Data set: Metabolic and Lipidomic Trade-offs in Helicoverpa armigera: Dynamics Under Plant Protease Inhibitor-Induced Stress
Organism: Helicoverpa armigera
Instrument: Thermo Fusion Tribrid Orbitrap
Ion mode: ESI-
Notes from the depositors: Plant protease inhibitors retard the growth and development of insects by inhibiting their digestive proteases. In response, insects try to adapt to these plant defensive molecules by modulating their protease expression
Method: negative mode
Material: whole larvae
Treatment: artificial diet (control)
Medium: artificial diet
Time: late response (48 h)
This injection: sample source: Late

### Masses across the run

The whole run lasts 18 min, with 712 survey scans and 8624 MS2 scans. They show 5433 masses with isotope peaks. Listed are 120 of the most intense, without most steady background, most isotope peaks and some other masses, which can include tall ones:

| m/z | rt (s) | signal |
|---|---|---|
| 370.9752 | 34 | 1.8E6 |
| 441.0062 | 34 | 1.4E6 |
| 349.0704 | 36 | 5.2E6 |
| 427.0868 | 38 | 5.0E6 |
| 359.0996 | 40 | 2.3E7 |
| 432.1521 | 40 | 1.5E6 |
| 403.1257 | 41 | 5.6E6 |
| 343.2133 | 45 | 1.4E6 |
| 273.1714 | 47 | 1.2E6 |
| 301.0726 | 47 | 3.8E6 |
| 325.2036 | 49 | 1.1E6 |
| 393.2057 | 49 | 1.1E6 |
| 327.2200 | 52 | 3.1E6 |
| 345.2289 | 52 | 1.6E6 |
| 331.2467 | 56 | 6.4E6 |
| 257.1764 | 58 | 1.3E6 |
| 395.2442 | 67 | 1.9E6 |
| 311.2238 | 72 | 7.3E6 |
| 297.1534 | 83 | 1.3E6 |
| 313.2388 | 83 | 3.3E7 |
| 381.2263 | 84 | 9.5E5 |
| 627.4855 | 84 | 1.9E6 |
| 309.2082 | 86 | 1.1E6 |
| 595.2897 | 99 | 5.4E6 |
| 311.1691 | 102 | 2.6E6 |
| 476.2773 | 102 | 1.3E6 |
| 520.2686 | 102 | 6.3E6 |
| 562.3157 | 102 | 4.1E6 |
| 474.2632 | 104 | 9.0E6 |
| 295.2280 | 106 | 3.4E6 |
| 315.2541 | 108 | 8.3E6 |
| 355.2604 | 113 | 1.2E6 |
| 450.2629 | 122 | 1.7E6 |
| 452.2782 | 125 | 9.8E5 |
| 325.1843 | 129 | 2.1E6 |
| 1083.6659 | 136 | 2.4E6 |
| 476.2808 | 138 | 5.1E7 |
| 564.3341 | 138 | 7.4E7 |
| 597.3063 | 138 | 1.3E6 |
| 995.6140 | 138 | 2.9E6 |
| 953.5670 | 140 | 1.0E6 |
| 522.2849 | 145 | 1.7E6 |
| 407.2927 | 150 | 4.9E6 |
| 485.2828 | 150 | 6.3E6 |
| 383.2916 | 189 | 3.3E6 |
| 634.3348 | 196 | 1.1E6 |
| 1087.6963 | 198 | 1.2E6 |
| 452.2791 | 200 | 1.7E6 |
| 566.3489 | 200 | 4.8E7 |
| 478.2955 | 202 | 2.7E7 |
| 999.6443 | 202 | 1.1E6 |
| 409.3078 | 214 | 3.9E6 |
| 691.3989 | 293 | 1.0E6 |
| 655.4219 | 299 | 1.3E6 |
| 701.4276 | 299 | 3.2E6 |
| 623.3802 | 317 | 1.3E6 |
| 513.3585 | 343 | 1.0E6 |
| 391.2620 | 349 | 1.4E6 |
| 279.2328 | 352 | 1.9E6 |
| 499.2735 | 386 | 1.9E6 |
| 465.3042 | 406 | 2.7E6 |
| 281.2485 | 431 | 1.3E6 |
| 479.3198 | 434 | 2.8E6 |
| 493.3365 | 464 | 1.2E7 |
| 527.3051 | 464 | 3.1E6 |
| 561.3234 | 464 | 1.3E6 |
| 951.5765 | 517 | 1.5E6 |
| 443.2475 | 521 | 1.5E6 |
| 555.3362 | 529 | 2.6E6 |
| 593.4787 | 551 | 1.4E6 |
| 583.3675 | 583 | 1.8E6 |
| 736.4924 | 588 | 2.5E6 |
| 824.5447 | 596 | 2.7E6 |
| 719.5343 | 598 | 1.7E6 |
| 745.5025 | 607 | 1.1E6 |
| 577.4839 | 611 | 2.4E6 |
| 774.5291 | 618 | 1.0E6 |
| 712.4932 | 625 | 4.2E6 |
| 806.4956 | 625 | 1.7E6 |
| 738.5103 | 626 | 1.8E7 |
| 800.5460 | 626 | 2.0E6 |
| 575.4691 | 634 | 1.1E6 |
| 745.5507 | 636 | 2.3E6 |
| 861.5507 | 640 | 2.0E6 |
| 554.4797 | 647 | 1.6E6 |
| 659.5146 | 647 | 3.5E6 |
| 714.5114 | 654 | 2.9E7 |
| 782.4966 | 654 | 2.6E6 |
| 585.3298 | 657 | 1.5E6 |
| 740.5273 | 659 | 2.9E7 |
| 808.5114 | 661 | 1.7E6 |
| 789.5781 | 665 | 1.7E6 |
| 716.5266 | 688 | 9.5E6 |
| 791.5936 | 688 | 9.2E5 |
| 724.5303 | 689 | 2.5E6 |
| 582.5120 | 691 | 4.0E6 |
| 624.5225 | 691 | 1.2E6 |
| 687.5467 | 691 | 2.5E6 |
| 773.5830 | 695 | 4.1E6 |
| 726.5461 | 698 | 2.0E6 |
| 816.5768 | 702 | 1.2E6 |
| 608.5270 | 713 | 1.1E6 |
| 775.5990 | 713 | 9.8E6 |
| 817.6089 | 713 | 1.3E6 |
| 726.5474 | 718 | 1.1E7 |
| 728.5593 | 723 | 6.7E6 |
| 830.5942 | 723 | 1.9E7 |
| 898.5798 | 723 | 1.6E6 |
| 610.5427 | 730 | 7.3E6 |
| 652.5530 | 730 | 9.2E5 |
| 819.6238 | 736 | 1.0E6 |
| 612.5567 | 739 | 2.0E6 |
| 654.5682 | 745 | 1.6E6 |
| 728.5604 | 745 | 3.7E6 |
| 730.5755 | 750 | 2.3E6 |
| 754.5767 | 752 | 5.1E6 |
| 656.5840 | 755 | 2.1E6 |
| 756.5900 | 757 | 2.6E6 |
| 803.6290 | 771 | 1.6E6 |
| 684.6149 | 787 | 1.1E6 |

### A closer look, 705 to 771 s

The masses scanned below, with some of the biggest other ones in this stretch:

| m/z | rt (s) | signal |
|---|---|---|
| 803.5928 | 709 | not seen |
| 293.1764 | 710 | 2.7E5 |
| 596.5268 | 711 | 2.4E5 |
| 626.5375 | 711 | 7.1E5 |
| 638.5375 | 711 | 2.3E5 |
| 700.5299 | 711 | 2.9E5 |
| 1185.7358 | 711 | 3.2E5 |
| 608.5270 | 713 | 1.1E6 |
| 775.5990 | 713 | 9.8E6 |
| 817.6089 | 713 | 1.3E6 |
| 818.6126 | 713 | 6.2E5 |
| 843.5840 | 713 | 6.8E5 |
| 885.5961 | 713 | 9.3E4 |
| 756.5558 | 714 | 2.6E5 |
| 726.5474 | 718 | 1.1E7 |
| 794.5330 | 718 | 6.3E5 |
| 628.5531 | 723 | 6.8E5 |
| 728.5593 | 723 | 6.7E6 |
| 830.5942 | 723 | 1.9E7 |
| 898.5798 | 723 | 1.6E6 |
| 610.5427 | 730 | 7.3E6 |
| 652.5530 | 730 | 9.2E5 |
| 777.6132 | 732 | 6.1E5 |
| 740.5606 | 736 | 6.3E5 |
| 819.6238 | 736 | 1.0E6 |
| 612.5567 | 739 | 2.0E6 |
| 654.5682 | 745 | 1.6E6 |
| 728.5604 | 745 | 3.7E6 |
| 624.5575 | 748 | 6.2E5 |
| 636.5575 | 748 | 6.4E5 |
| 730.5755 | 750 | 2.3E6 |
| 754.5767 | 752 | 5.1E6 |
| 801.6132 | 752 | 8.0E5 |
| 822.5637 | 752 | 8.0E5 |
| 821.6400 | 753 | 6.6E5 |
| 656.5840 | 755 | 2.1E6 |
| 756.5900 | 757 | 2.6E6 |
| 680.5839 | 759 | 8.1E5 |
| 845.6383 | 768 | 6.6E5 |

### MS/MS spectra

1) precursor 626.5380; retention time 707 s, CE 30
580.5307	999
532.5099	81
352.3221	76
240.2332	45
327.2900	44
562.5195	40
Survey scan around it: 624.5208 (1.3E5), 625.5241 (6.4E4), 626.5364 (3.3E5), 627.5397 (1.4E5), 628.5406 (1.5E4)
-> The ion is C37H72NO6-. Estimated probability 0.99.

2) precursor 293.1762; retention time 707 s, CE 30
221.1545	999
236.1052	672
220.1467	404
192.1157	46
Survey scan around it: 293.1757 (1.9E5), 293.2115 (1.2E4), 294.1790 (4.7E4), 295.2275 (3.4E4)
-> Formula candidates: C17H25O4- 0.88. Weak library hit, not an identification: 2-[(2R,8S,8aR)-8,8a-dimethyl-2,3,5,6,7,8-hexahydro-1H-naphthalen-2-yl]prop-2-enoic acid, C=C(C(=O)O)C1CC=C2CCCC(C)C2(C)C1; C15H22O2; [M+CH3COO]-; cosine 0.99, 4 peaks.

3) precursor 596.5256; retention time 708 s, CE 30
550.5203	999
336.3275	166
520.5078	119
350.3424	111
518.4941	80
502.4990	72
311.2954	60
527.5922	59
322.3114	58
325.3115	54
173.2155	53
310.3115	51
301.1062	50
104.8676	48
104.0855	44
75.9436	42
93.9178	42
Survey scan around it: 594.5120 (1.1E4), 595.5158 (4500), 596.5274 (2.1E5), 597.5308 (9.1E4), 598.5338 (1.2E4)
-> The ion is C36H70NO5-. Estimated probability 0.98. Likely class: Sphingolipids.

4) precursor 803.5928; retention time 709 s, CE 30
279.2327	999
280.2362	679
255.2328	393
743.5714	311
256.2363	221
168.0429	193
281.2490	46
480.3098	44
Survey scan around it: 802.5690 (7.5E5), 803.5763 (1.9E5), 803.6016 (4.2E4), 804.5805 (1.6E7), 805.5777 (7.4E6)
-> Neutral losses: C2H4O2 to 743.5714. Ion formula probably C43H84N2O9P-. Estimated probability 0.61.

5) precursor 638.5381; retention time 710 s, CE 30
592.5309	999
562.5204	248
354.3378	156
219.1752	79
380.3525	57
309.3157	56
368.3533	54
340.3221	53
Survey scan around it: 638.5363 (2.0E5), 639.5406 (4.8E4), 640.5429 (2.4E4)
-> The ion is C38H72NO6-. Estimated probability 0.90.

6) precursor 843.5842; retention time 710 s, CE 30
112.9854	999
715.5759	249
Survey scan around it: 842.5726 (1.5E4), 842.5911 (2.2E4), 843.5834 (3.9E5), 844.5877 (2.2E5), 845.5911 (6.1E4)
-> The ion is C43H85N2NaO10P-. This ion alone may not settle the call. Estimated probability 0.98.

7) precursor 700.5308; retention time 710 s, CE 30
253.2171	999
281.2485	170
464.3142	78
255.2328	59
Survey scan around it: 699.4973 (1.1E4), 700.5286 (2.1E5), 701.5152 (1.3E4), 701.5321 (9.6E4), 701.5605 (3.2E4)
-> Ion C39H75NO7P-, likely [M-H]- of C39H76NO7P; structure open. Estimated probability 0.99. Likely class: Glycerophospholipids.

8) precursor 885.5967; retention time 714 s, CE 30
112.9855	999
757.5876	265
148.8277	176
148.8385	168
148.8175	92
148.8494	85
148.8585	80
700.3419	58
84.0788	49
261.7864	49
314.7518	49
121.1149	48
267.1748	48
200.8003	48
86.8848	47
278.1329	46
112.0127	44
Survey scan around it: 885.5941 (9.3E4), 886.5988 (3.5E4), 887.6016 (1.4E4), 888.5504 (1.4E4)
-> Ion formula probably C45H87N2NaO11P-. This ion alone may not settle the call. Estimated probability 0.61.

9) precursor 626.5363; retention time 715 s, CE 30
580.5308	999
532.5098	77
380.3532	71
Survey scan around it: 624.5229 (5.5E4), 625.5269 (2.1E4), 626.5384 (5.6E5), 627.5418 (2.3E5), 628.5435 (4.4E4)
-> Peaks explained: 580.5308 C36H70NO4-, 532.5098 C35H66NO2-, 380.3532 C24H46NO2-. The ion is C37H72NO6-. Estimated probability 0.99.

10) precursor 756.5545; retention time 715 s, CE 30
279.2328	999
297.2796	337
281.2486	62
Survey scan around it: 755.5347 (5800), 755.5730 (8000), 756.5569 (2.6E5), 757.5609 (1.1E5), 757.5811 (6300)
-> Lipid: PE 18:2_19:0 (C42H80NO8P, [M-H]-). Double-bond positions are not determined.

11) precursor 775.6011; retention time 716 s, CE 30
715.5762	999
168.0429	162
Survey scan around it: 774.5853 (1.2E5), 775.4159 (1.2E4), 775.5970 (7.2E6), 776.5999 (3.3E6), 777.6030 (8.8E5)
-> [M+HCOO]- of SM 36:1;O2, C41H83N2O6P. Estimated probability 0.96.

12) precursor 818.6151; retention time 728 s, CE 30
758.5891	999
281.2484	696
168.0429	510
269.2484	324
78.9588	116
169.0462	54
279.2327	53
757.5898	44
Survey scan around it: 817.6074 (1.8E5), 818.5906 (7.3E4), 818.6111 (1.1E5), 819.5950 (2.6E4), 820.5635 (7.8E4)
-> Neutral losses: C2H4O2 to 758.5891. A weak lead: SM 38:2;O3, C43H85N2O7P, [M+HCOO]-. The selected precursor is its M+1 isotope peak. Estimated probability 0.51.

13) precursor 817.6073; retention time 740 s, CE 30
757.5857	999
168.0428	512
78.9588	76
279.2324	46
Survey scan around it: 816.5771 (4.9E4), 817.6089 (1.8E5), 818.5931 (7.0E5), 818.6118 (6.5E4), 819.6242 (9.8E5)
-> Neutral losses: C2H4O2 to 757.5857. Probably SM 38:2;O3, C43H85N2O7P, as [M+HCOO]-. Estimated probability 0.80.

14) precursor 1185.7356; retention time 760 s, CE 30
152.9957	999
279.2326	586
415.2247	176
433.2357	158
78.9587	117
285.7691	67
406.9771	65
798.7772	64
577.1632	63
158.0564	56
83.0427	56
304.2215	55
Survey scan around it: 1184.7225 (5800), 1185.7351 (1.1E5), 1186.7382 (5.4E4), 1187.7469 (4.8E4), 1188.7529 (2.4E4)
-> Ion C63H111O16P2-, likely [M-H]- of C63H112O16P2; structure open. Estimated probability 0.72.

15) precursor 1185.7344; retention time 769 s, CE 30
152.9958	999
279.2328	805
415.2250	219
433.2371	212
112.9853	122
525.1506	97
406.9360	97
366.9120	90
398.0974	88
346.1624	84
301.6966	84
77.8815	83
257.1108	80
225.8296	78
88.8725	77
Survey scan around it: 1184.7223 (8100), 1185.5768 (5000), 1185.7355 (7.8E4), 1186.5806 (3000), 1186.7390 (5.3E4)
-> Ion C63H111O16P2-, likely [M-H]- of C63H112O16P2; structure open. Estimated probability 0.70.

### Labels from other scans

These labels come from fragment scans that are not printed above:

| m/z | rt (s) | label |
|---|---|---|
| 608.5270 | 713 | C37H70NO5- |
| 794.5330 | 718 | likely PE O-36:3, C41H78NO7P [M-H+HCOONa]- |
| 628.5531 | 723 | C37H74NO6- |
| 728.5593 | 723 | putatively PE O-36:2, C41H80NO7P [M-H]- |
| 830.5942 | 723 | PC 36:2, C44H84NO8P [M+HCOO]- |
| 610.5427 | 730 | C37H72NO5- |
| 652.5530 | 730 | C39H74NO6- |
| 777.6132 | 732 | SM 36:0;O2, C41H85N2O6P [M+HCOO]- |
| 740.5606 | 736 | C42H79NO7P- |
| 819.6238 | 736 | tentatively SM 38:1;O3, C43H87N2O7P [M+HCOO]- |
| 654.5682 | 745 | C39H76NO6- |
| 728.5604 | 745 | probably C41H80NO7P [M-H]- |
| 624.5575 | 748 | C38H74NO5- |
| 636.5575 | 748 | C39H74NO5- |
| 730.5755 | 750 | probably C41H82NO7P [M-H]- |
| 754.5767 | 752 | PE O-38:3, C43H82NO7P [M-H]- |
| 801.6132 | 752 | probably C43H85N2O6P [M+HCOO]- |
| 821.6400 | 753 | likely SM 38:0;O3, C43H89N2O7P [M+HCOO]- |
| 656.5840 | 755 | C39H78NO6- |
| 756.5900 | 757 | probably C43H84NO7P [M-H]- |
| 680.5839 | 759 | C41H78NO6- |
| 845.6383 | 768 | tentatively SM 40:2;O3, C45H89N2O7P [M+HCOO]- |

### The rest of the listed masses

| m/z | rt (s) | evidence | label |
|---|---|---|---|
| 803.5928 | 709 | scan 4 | tentatively C43H84N2O9P- (not in the survey scan, so doubtful) |
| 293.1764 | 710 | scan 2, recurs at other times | unknown (perhaps background, or a peak's tail) |
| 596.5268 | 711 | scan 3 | C36H70NO5- |
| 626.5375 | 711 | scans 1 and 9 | C37H72NO6- |
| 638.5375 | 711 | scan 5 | C38H72NO6- |
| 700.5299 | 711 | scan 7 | probably C39H76NO7P [M-H]- |
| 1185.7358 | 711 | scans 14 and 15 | probably C63H112O16P2 [M-H]- |
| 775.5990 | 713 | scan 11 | SM 36:1;O2, C41H83N2O6P [M+HCOO]- |
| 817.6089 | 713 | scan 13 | likely SM 38:2;O3, C43H85N2O7P [M+HCOO]- |
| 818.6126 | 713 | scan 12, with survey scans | probably an isotope peak of 817.6089 |
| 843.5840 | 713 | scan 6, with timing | probably [M+HCOO+HCOONa]- of the molecule that gives 775.5990 (SM 36:1;O2) |
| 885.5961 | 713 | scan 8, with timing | probably [M+HCOO+HCOONa]- of the molecule that gives 817.6089 (likely SM 38:2;O3) |
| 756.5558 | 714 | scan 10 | PE 18:2_19:0, C42H80NO8P [M-H]- |
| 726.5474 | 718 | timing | probably [M-H]- of the molecule that gives 794.5330 (likely PE O-36:3) |
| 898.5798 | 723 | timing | probably [M+HCOO+HCOONa]- of the molecule that gives 830.5942 (PC 36:2) |
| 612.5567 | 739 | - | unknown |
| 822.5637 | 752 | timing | probably [M-H+HCOONa]- of the molecule that gives 754.5767 (PE O-38:3) |

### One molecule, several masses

- At 713 s, 2 masses probably come from one molecule, SM 36:1;O2 (C41H83N2O6P): 775.5990 [M+HCOO]- and 843.5840 [M+HCOO+HCOONa]-.
- At 713 s, 2 masses probably come from one molecule, likely SM 38:2;O3 (C43H85N2O7P): 817.6089 [M+HCOO]- and 885.5961 [M+HCOO+HCOONa]-.
- At 718 s, 2 masses probably come from one molecule, likely PE O-36:3 (C41H78NO7P): 794.5330 [M-H+HCOONa]- and 726.5474 [M-H]-.
- At 723 s, 2 masses probably come from one molecule, PC 36:2 (C44H84NO8P): 830.5942 [M+HCOO]- and 898.5798 [M+HCOO+HCOONa]-.
- At 752 s, 2 masses probably come from one molecule, PE O-38:3 (C43H82NO7P): 754.5767 [M-H]- and 822.5637 [M-H+HCOONa]-.